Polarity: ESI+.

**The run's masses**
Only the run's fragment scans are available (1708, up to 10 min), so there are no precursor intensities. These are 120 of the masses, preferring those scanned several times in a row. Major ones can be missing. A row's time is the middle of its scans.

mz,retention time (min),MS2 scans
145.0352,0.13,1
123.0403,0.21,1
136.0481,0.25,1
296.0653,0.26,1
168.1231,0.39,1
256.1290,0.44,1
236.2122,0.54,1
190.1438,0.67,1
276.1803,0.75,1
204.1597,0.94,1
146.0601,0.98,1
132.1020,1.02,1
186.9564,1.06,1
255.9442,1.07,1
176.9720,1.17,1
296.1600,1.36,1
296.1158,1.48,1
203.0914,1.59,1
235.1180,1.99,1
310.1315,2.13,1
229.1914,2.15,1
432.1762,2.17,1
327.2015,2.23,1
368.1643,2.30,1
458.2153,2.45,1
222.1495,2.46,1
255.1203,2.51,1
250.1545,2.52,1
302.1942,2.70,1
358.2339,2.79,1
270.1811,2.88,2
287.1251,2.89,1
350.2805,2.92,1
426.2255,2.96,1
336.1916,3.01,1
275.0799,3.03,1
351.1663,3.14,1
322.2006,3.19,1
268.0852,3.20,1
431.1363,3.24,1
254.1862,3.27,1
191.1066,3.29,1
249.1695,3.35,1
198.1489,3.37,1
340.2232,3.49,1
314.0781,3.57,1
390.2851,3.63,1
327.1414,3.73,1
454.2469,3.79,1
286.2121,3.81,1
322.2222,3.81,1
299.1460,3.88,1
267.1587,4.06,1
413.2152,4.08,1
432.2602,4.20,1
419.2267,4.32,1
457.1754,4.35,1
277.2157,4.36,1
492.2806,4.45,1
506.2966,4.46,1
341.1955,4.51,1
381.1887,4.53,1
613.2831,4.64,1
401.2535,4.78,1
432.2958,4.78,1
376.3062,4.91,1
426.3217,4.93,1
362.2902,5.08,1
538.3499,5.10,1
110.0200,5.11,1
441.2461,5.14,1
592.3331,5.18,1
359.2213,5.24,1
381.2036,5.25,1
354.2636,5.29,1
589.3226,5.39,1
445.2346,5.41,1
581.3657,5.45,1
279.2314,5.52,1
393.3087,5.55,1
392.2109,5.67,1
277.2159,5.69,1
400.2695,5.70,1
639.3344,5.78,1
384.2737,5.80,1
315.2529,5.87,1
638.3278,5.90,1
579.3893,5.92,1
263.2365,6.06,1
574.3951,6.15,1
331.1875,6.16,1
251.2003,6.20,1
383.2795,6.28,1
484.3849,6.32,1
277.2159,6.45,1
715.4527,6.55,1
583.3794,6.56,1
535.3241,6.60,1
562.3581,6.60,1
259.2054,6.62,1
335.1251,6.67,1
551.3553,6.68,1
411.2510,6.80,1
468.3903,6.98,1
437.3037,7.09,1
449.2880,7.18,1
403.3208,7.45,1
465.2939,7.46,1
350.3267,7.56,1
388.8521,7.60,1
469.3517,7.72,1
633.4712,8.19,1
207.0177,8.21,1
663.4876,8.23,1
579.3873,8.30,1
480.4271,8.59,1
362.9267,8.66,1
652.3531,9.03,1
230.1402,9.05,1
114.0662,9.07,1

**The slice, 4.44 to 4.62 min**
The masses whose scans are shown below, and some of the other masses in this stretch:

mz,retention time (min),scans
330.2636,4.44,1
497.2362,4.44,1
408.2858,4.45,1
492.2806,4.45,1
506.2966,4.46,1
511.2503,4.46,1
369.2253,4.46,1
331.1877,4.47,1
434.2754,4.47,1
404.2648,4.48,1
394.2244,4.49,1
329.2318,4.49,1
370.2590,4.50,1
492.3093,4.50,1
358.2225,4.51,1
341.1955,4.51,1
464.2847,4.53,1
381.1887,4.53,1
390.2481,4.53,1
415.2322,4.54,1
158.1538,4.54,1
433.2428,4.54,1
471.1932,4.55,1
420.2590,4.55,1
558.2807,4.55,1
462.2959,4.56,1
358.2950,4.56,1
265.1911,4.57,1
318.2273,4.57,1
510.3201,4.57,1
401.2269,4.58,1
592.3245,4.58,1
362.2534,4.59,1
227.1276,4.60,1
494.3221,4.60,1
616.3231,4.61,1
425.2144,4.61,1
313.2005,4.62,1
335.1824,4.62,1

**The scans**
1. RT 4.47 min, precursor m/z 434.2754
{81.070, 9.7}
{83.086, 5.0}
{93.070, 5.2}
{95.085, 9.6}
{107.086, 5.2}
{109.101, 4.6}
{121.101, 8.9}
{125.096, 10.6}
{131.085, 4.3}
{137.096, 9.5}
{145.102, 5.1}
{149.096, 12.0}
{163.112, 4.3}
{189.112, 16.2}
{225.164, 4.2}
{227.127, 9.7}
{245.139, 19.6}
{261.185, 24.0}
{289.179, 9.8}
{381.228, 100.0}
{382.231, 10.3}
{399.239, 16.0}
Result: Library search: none. Formula candidates: C21H40NO8+ 0.64. If right, neutral C21H36O8, [M+NH4]+. Assuming C21H40NO8+: assigned ions: 399.239 C21H35O7+, 381.228 C21H33O6+, 289.179 C18H25O3+, 245.139 C12H21O5+, 227.127 C12H19O4+, 225.164 C17H21+, 189.112 C9H17O4+, 163.112 C11H15O+, 149.096 C10H13O+, 145.102 C11H13+, 137.096 C9H13O+, 131.085 C10H11+, 125.096 C8H13O+, 121.101 C9H13+, 109.101 C8H13+, 107.086 C8H11+, 95.085 C7H11+, 93.070 C7H9+, 83.086 C6H11+, 81.070 C6H9+. Losses from the precursor: H2O + NH3 to 399.239.

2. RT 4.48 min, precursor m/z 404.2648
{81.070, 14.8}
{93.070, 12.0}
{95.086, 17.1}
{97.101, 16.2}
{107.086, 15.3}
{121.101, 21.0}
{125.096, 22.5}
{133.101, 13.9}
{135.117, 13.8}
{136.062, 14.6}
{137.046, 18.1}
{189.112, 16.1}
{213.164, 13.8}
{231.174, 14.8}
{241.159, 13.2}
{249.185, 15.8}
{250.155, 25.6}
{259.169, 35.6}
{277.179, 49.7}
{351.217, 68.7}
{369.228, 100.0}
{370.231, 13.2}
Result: C20H38NO7+; most likely C20H34O7 as [M+NH4]+. No structure assigned. Estimated probability 0.81.
Peaks:
m/z 369.228 C20H33O6+ (H2O + NH3 lost)
m/z 351.217 C20H31O5+ (2 H2O + NH3 lost)
m/z 277.179 C17H25O3+
m/z 259.169 C17H23O2+
m/z 241.159 C17H21O+
m/z 213.164 C16H21+
m/z 189.112 C9H17O4+
m/z 135.117 C10H15+
m/z 133.101 C10H13+
m/z 125.096 C8H13O+
m/z 121.101 C9H13+
m/z 107.086 C8H11+
m/z 97.101 C7H13+
m/z 95.086 C7H11+
m/z 93.070 C7H9+
m/z 81.070 C6H9+

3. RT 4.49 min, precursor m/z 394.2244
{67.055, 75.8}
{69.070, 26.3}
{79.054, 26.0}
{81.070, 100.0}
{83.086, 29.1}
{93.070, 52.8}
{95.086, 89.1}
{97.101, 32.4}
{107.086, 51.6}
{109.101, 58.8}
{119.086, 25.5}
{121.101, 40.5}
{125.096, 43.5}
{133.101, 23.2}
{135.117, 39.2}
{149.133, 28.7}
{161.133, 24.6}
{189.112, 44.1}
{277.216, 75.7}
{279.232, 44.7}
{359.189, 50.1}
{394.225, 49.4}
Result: C18H36NO6S+; most likely C18H32O6S as [M+NH4]+. No structure assigned. Estimated probability 0.90. Class: Fatty Acyls.
Peaks:
m/z 394.225 precursor
m/z 359.189 C18H31O5S+ (H2O + NH3 lost)
m/z 189.112 C9H17O4+
m/z 161.133 C12H17+
m/z 149.133 C11H17+
m/z 135.117 C10H15+
m/z 133.101 C10H13+
m/z 125.096 C8H13O+
m/z 121.101 C9H13+
m/z 119.086 C9H11+
m/z 109.101 C8H13+
m/z 107.086 C8H11+
m/z 97.101 C7H13+
m/z 95.086 C7H11+
m/z 93.070 C7H9+
m/z 83.086 C6H11+
m/z 81.070 C6H9+
m/z 79.054 C6H7+
m/z 69.070 C5H9+
m/z 67.055 C5H7+

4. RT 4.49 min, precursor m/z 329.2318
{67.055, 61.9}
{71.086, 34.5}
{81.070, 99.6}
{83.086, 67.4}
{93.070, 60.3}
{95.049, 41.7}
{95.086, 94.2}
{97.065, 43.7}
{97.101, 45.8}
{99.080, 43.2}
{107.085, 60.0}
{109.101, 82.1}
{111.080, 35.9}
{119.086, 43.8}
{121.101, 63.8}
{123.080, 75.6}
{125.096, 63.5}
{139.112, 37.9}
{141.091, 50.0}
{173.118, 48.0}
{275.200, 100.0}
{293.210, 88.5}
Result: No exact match. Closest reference: FA 18:1;O2 ([M+H]+ 315.2530), shifted by +13.9793 (+O -H2). 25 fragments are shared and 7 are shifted. Ion C18H33O5+, neutral C18H32O5. The formula is firmer than the structure.
Peaks:
m/z 293.210 C18H29O3+ (2 H2O lost)
m/z 275.200 C18H27O2+ (3 H2O lost)
m/z 139.112 C9H15O+ (C9H18O4 lost)
m/z 125.096 C8H13O+
m/z 123.080 C8H11O+
m/z 121.101 C9H13+
m/z 119.086 C9H11+
m/z 111.080 C7H11O+
m/z 109.101 C8H13+
m/z 107.085 C8H11+
m/z 97.101 C7H13+
m/z 97.065 C6H9O+
m/z 95.086 C7H11+
m/z 95.049 C6H7O+
m/z 93.070 C7H9+
m/z 83.086 C6H11+
m/z 81.070 C6H9+
m/z 71.086 C5H11+
m/z 67.055 C5H7+

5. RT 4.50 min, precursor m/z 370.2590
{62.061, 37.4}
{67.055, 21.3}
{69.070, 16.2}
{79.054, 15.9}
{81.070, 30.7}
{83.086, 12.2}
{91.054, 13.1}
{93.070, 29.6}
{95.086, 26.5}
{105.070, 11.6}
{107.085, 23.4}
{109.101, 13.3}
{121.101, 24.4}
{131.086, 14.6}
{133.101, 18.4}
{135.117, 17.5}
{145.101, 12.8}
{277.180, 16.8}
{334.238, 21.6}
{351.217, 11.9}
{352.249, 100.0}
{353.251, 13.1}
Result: C20H36NO5+; most likely C20H35NO5 as [M+H]+. No structure assigned. Estimated probability 0.70.
Peaks:
m/z 352.249 C20H34NO4+ (H2O lost)
m/z 334.238 C20H32NO3+ (2 H2O lost)
m/z 277.180 C17H25O3+
m/z 145.101 C11H13+
m/z 135.117 C10H15+
m/z 133.101 C10H13+
m/z 131.086 C10H11+
m/z 121.101 C9H13+
m/z 109.101 C8H13+
m/z 107.085 C8H11+
m/z 105.070 C8H9+
m/z 95.086 C7H11+
m/z 93.070 C7H9+
m/z 91.054 C7H7+
m/z 83.086 C6H11+
m/z 81.070 C6H9+
m/z 79.054 C6H7+
m/z 69.070 C5H9+
m/z 67.055 C5H7+
m/z 62.061 C2H8NO+

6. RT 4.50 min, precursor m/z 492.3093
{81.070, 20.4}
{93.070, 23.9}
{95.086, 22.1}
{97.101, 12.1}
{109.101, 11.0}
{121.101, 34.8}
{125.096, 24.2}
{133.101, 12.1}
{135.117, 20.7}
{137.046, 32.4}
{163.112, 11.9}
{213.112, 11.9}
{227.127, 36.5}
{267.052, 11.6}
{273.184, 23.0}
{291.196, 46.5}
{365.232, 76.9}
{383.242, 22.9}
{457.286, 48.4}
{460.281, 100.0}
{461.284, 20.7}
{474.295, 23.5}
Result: Ion formula probably C24H47NO7P+. This ion alone may not settle the call. Estimated probability 0.66.
Peaks:
m/z 460.281 C23H43NO6P+ (CH4O lost)
m/z 227.127 C12H19O4+
m/z 213.112 C11H17O4+
m/z 163.112 C11H15O+
m/z 135.117 C10H15+
m/z 133.101 C10H13+
m/z 125.096 C8H13O+
m/z 121.101 C9H13+
m/z 109.101 C8H13+
m/z 97.101 C7H13+
m/z 95.086 C7H11+
m/z 93.070 C7H9+
m/z 81.070 C6H9+

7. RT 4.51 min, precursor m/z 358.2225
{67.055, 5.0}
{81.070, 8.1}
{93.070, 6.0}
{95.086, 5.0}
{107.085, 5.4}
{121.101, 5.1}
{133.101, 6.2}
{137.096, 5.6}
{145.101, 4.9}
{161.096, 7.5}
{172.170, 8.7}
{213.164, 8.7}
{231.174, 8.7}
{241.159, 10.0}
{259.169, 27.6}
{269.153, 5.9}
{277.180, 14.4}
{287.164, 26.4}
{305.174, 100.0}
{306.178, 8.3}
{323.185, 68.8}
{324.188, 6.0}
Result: C18H32NO6+; most likely C18H28O6 as [M+NH4]+. No structure assigned. Estimated probability 0.99.
Peaks:
m/z 323.185 C18H27O5+ (H2O + NH3 lost)
m/z 305.174 C18H25O4+ (2 H2O + NH3 lost)
m/z 287.164 C18H23O3+
m/z 277.180 C17H25O3+
m/z 269.153 C18H21O2+
m/z 259.169 C17H23O2+
m/z 241.159 C17H21O+
m/z 231.174 C16H23O+
m/z 213.164 C16H21+
m/z 172.170 C10H22NO+ (C8H10O5 lost)
m/z 161.096 C11H13O+
m/z 145.101 C11H13+
m/z 137.096 C9H13O+
m/z 133.101 C10H13+
m/z 121.101 C9H13+
m/z 107.085 C8H11+
m/z 95.086 C7H11+
m/z 93.070 C7H9+
m/z 81.070 C6H9+
m/z 67.055 C5H7+

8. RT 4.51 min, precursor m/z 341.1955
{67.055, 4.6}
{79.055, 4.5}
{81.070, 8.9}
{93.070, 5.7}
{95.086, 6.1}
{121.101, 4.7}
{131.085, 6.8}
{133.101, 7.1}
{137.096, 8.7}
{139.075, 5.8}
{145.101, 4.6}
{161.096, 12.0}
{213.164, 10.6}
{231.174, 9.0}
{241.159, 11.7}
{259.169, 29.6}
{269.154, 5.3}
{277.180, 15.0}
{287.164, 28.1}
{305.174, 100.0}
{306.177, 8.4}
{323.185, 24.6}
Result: Comes out with scan 7, and together they fit one molecule, C18H28O6, as [M+NH4]+ there and [M+H]+ here. That would make the ion C18H29O6+.
Peaks:
m/z 323.185 C18H27O5+ (H2O lost)
m/z 305.174 C18H25O4+ (2 H2O lost)
m/z 287.164 C18H23O3+ (3 H2O lost)
m/z 277.180 C17H25O3+ (CH2O2 + H2O lost)
m/z 269.154 C18H21O2+
m/z 259.169 C17H23O2+
m/z 241.159 C17H21O+
m/z 231.174 C16H23O+ (C2H6O5 lost)
m/z 213.164 C16H21+
m/z 161.096 C11H13O+ (C7H16O5 lost)
m/z 145.101 C11H13+ (C7H16O6 lost)
m/z 139.075 C8H11O2+
m/z 137.096 C9H13O+
m/z 133.101 C10H13+
m/z 131.085 C10H11+
m/z 121.101 C9H13+
m/z 95.086 C7H11+
m/z 93.070 C7H9+
m/z 81.070 C6H9+
m/z 79.055 C6H7+
m/z 67.055 C5H7+

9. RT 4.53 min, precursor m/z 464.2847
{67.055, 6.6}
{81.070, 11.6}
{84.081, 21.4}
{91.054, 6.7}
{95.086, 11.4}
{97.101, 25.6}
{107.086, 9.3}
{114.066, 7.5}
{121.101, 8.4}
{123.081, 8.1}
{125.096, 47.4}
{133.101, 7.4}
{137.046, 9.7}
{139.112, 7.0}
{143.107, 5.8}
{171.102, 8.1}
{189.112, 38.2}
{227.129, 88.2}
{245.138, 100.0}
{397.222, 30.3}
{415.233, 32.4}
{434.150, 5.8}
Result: Ion formula probably C22H42NO9+. Estimated probability 0.51.
Peaks:
m/z 415.233 C21H35O8+
m/z 397.222 C21H33O7+
m/z 245.138 C12H21O5+
m/z 227.129 C12H19O4+
m/z 189.112 C9H17O4+
m/z 171.102 C9H15O3+
m/z 143.107 C8H15O2+
m/z 139.112 C9H15O+
m/z 133.101 C10H13+
m/z 125.096 C8H13O+
m/z 123.081 C8H11O+
m/z 121.101 C9H13+
m/z 107.086 C8H11+
m/z 97.101 C7H13+
m/z 95.086 C7H11+
m/z 91.054 C7H7+
m/z 84.081 C5H10N+
m/z 81.070 C6H9+
m/z 67.055 C5H7+

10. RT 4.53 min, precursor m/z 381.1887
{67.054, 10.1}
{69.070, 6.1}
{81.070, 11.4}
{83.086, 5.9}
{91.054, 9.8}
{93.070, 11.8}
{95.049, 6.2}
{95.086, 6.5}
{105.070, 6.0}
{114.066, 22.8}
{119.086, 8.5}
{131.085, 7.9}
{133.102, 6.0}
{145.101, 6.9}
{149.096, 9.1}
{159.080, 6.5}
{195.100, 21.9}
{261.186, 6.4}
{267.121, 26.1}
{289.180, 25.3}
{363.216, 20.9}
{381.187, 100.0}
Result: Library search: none. Formula: undetermined. Fragments with one fitting formula: 149.096 C10H13O+, 145.101 C11H13+, 131.085 C10H11+, 119.086 C9H11+, 114.066 C4H8N3O+, 105.070 C8H9+, 95.086 C7H11+, 93.070 C7H9+, 91.054 C7H7+, 83.086 C6H11+, 81.070 C6H9+, 69.070 C5H9+, 67.054 C5H7+. Possible markers: 91.054 (benzyl or tropylium).

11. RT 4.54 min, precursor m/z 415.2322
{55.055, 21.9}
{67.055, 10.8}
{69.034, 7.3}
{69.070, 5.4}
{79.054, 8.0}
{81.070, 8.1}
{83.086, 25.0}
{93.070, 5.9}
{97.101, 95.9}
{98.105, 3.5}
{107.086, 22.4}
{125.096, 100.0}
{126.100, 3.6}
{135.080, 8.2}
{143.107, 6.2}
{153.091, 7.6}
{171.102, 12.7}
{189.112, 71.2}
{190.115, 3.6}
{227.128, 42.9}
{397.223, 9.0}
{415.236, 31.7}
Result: Composition C21H35O8+; not identified further. Estimated probability 0.94.
Peaks:
m/z 415.236 precursor
m/z 397.223 C21H33O7+ (H2O lost)
m/z 227.128 C12H19O4+ (C9H16O4 lost)
m/z 189.112 C9H17O4+
m/z 171.102 C9H15O3+
m/z 153.091 C9H13O2+
m/z 143.107 C8H15O2+
m/z 135.080 C9H11O+
m/z 125.096 C8H13O+
m/z 107.086 C8H11+
m/z 97.101 C7H13+
m/z 93.070 C7H9+
m/z 83.086 C6H11+
m/z 81.070 C6H9+
m/z 79.054 C6H7+
m/z 69.070 C5H9+
m/z 69.034 C4H5O+
m/z 67.055 C5H7+
m/z 55.055 C4H7+

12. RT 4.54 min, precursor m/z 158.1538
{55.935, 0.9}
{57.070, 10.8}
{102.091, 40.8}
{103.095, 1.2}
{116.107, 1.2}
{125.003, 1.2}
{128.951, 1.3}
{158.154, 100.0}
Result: C9H20NO+; most likely C9H19NO as [M+H]+. No structure assigned. Estimated probability 0.97.
Peaks:
m/z 158.154 precursor
m/z 102.091 C5H12NO+ (C4H8 lost)
m/z 57.070 C4H9+ (C5H11NO lost)

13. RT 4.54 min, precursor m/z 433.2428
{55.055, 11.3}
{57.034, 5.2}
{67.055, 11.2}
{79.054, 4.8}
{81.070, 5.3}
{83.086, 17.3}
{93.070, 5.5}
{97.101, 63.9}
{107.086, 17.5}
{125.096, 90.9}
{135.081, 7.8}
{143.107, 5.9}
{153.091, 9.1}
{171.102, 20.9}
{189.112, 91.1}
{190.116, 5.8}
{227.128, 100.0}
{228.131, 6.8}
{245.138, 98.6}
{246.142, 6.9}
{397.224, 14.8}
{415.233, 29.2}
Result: Ion formula probably C21H37O9+.
Peaks:
m/z 415.233 C21H35O8+ (H2O lost)
m/z 397.224 C21H33O7+ (2 H2O lost)
m/z 245.138 C12H21O5+ (C9H16O4 lost)
m/z 227.128 C12H19O4+
m/z 189.112 C9H17O4+
m/z 171.102 C9H15O3+
m/z 153.091 C9H13O2+
m/z 143.107 C8H15O2+
m/z 135.081 C9H11O+
m/z 125.096 C8H13O+
m/z 107.086 C8H11+
m/z 97.101 C7H13+
m/z 93.070 C7H9+
m/z 83.086 C6H11+
m/z 81.070 C6H9+
m/z 79.054 C6H7+
m/z 67.055 C5H7+
m/z 57.034 C3H5O+
m/z 55.055 C4H7+

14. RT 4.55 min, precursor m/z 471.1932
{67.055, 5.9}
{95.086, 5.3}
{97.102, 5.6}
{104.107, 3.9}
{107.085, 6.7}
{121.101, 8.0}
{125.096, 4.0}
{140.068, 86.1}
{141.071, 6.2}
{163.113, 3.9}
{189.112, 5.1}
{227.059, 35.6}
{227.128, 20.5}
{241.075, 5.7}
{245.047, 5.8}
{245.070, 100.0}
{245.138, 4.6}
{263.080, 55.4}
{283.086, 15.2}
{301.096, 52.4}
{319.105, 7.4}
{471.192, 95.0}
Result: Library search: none. Formula: undetermined. Fragments with one fitting formula: 121.101 C9H13+, 107.085 C8H11+, 97.102 C7H13+, 95.086 C7H11+, 67.055 C5H7+.

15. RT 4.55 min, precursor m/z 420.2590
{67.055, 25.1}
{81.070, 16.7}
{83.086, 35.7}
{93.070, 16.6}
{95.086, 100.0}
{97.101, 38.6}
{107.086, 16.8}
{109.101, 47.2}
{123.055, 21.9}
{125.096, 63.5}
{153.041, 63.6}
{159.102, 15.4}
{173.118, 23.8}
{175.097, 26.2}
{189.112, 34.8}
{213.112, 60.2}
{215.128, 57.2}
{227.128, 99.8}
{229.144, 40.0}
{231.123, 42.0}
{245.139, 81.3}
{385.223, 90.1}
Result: Ion formula probably C20H38NO8+.
Peaks:
m/z 385.223 C20H33O7+ (H2O + NH3 lost)
m/z 245.139 C12H21O5+ (C8H17NO3 lost)
m/z 231.123 C11H19O5+ (C9H19NO3 lost)
m/z 229.144 C12H21O4+ (C8H17NO4 lost)
m/z 227.128 C12H19O4+ (C8H19NO4 lost)
m/z 215.128 C11H19O4+
m/z 213.112 C11H17O4+
m/z 189.112 C9H17O4+
m/z 175.097 C8H15O4+
m/z 173.118 C9H17O3+
m/z 159.102 C8H15O3+
m/z 125.096 C8H13O+
m/z 109.101 C8H13+
m/z 107.086 C8H11+
m/z 97.101 C7H13+
m/z 95.086 C7H11+
m/z 93.070 C7H9+
m/z 83.086 C6H11+
m/z 81.070 C6H9+
m/z 67.055 C5H7+

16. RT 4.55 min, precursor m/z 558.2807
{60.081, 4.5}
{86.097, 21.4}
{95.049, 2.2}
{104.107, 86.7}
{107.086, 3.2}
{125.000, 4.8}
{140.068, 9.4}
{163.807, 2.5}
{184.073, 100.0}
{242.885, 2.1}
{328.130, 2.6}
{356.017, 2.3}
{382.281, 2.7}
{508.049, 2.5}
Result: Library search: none. Formula candidates: C25H46NNaO9P+ 0.17. Fragments with one fitting formula: 104.107 C5H14NO+, 86.097 C5H12N+. Possible markers: 104.107 (choline).

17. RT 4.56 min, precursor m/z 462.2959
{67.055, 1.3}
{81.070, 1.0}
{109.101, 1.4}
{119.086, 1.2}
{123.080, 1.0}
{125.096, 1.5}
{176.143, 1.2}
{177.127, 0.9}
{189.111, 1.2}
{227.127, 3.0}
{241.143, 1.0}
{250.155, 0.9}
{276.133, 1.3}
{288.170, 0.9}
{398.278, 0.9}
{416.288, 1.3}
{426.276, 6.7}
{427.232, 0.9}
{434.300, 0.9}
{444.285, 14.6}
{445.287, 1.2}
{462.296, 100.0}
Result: Ion formula probably C25H40N3O5+. Estimated probability 0.81.
Peaks:
m/z 462.296 precursor
m/z 444.285 C25H38N3O4+ (H2O lost)
m/z 434.300 C24H40N3O4+ (CO lost)
m/z 426.276 C25H36N3O3+ (2 H2O lost)
m/z 288.170 C16H22N3O2+ (C9H18O3 lost)
m/z 276.133 C14H18N3O3+ (C11H22O2 lost)
m/z 250.155 C13H20N3O2+
m/z 241.143 C13H21O4+
m/z 227.127 C12H19O4+
m/z 189.111 C9H17O4+
m/z 177.127 C12H17O+
m/z 176.143 C12H18N+
m/z 125.096 C8H13O+
m/z 123.080 C8H11O+
m/z 119.086 C9H11+
m/z 109.101 C8H13+
m/z 81.070 C6H9+
m/z 67.055 C5H7+

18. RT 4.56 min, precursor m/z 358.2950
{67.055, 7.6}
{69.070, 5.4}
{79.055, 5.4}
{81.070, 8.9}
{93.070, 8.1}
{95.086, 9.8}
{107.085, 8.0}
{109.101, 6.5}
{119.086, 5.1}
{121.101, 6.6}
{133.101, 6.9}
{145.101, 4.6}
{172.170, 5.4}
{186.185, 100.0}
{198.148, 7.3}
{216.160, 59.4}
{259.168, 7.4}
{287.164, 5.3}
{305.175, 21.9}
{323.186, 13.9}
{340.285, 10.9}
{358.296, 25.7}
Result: The ion is best explained as C20H40NO4+.
Peaks:
m/z 358.296 precursor
m/z 340.285 C20H38NO3+ (H2O lost)
m/z 216.160 C11H22NO3+ (C9H18O lost)
m/z 186.185 C11H24NO+ (C9H16O3 lost)
m/z 172.170 C10H22NO+ (C10H18O3 lost)
m/z 145.101 C11H13+
m/z 133.101 C10H13+
m/z 121.101 C9H13+
m/z 119.086 C9H11+
m/z 109.101 C8H13+
m/z 107.085 C8H11+
m/z 95.086 C7H11+
m/z 93.070 C7H9+
m/z 81.070 C6H9+
m/z 79.055 C6H7+
m/z 69.070 C5H9+
m/z 67.055 C5H7+

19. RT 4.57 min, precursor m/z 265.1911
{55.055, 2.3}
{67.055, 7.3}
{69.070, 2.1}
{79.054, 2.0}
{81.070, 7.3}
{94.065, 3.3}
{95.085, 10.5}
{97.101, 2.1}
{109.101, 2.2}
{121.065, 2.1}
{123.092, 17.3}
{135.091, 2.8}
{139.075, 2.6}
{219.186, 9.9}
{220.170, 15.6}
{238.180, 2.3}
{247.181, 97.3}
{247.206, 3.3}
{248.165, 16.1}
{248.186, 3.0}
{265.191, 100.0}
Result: Composition C15H25N2O2+; not identified further. Estimated probability 1.00.
Peaks:
m/z 265.191 precursor
m/z 248.165 C15H22NO2+ (NH3 lost)
m/z 247.181 C15H23N2O+ (H2O lost)
m/z 220.170 C14H22NO+ (CH3NO lost)
m/z 219.186 C14H23N2+ (CH2O2 lost)
m/z 123.092 C7H11N2+ (C8H14O2 lost)
m/z 95.085 C7H11+ (C8H14N2O2 lost)
m/z 81.070 C6H9+ (C9H16N2O2 lost)
m/z 67.055 C5H7+ (C10H18N2O2 lost)

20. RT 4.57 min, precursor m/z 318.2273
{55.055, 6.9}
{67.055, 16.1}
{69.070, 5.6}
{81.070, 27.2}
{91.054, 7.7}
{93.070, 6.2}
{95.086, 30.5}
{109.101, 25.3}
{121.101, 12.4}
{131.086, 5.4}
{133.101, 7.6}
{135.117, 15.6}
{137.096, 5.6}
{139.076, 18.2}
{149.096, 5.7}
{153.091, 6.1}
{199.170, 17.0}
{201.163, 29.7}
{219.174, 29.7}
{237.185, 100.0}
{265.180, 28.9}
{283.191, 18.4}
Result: C16H32NO5+; most likely C16H28O5 as [M+NH4]+. No structure assigned. Estimated probability 0.96.
Peaks:
m/z 283.191 C16H27O4+ (H2O + NH3 lost)
m/z 265.180 C16H25O3+ (2 H2O + NH3 lost)
m/z 237.185 C15H25O2+
m/z 219.174 C15H23O+
m/z 201.163 C15H21+
m/z 199.170 C12H23O2+ (C4H9NO3 lost)
m/z 153.091 C9H13O2+
m/z 149.096 C10H13O+
m/z 139.076 C8H11O2+
m/z 137.096 C9H13O+
m/z 135.117 C10H15+
m/z 133.101 C10H13+
m/z 131.086 C10H11+
m/z 121.101 C9H13+
m/z 109.101 C8H13+
m/z 95.086 C7H11+
m/z 93.070 C7H9+
m/z 91.054 C7H7+
m/z 81.070 C6H9+
m/z 69.070 C5H9+
m/z 67.055 C5H7+
m/z 55.055 C4H7+

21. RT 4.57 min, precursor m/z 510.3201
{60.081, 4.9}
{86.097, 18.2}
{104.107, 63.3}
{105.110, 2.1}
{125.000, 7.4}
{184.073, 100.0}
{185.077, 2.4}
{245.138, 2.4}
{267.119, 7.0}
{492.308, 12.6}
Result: Tentatively the lipid LPC 16:1;O (C24H48NO8P, [M+H]+). Estimated probability 0.95.
Peaks:
m/z 492.308 C24H47NO7P+ (H2O lost)
m/z 184.073 C5H15NO4P+
m/z 125.000 C2H6O4P+
m/z 104.107 C5H14NO+
m/z 86.097 C5H12N+
m/z 60.081 C3H10N+

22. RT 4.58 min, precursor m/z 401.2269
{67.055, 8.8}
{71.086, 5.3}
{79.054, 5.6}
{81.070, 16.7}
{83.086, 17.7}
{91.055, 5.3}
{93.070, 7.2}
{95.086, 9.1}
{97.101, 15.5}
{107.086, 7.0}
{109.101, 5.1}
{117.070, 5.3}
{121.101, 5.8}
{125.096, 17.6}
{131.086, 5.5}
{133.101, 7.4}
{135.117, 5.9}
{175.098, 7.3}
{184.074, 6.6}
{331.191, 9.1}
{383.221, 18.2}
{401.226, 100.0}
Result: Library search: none. Formula: undetermined. Fragments with one fitting formula: 135.117 C10H15+, 133.101 C10H13+, 131.086 C10H11+, 125.096 C8H13O+, 121.101 C9H13+, 117.070 C9H9+, 109.101 C8H13+, 107.086 C8H11+, 97.101 C7H13+, 95.086 C7H11+, 93.070 C7H9+, 91.055 C7H7+, 83.086 C6H11+, 81.070 C6H9+, 79.054 C6H7+, 71.086 C5H11+, 67.055 C5H7+. Possible markers: 91.055 (benzyl or tropylium).

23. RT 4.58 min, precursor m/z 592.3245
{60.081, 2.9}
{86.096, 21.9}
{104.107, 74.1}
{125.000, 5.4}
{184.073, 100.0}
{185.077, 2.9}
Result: Tentatively 2-(prostaglandin H2)-glycero-3-phosphocholine, CCCCCC(O)C=CC1C2CC(OO2)C1CC=CCCCC(=O)OC(CO)COP(=O)([O-])OCC[N+](C)(C)C or a related isomer (C28H50NO10P, [M+H]+). Estimated probability 0.51.
Chance of each structure for C28H50NO10P [M+H]+:
2-(prostaglandin H2)-glycero-3-phosphocholine, CCCCCC(O)C=CC1C2CC(OO2)C1CC=CCCCC(=O)OC(CO)COP(=O)([O-])OCC[N+](C)(C)C (16%)
2-(prostaglandin E2)-glycero-3-phosphocholine, CCCCCC(O)C=CC1C(O)CC(=O)C1CC=CCCCC(=O)OC(CO)COP(=O)([O-])OCC[N+](C)(C)C (12%)
none of these (72%)
Peaks:
m/z 184.073 C5H15NO4P+
m/z 125.000 C2H6O4P+
m/z 104.107 C5H14NO+
m/z 86.096 C5H12N+

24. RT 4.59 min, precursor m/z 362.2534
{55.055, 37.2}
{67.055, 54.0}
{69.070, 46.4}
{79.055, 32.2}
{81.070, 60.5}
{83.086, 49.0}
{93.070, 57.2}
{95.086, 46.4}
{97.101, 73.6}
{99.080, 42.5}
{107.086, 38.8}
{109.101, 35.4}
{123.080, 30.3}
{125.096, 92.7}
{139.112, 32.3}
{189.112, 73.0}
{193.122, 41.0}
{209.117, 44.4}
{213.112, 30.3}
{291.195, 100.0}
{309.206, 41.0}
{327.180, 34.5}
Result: C18H36NO6+; most likely C18H32O6 as [M+NH4]+. No structure assigned. Estimated probability 0.96.
Peaks:
m/z 309.206 C18H29O4+ (2 H2O + NH3 lost)
m/z 291.195 C18H27O3+
m/z 193.122 C12H17O2+
m/z 189.112 C9H17O4+ (C9H19NO2 lost)
m/z 139.112 C9H15O+
m/z 125.096 C8H13O+
m/z 123.080 C8H11O+
m/z 109.101 C8H13+
m/z 107.086 C8H11+
m/z 99.080 C6H11O+
m/z 97.101 C7H13+
m/z 95.086 C7H11+
m/z 93.070 C7H9+
m/z 83.086 C6H11+
m/z 81.070 C6H9+
m/z 79.055 C6H7+
m/z 69.070 C5H9+
m/z 67.055 C5H7+
m/z 55.055 C4H7+

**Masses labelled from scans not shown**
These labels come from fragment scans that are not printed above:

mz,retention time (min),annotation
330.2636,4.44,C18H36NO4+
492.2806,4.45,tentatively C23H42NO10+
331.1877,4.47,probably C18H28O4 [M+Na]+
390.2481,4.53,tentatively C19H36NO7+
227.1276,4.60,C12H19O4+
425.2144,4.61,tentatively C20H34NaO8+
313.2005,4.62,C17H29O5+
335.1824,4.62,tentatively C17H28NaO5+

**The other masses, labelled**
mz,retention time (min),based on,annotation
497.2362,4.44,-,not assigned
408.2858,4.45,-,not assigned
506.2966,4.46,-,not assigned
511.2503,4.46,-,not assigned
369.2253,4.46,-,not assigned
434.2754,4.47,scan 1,not assigned
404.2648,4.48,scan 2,probably C20H34O7 [M+NH4]+
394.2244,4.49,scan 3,probably C18H32O6S [M+NH4]+
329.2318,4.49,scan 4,probably C18H32O5 [M+H]+
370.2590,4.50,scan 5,probably C20H35NO5 [M+H]+
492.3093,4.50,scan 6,tentatively C24H47NO7P+
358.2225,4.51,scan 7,probably C18H28O6 [M+NH4]+
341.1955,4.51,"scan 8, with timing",probably [M+H]+ of the molecule that gives 358.2225 (C18H28O6)
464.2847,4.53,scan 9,tentatively C22H42NO9+
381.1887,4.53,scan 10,not assigned
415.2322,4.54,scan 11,C21H35O8+
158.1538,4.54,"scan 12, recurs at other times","probably C9H19NO [M+H]+ (perhaps background, or a peak's tail)"
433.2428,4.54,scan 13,tentatively C21H37O9+
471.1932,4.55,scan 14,not assigned
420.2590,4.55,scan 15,tentatively C20H38NO8+
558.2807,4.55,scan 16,not assigned
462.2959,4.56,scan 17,tentatively C25H40N3O5+
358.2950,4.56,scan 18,C20H40NO4+
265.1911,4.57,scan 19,C15H25N2O2+
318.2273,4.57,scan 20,probably C16H28O5 [M+NH4]+
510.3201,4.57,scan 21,"tentatively LPC 16:1;O, C24H48NO8P [M+H]+"
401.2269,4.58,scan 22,not assigned
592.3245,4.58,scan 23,"tentatively 2-(prostaglandin H2)-glycero-3-phosphocholine or an isomer, C28H50NO10P [M+H]+"
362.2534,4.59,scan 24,probably C18H32O6 [M+NH4]+
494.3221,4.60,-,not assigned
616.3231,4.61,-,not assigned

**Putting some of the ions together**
- At 4.51 min, 2 masses probably come from one molecule, C18H28O6: 358.2225 [M+NH4]+ and 341.1955 [M+H]+.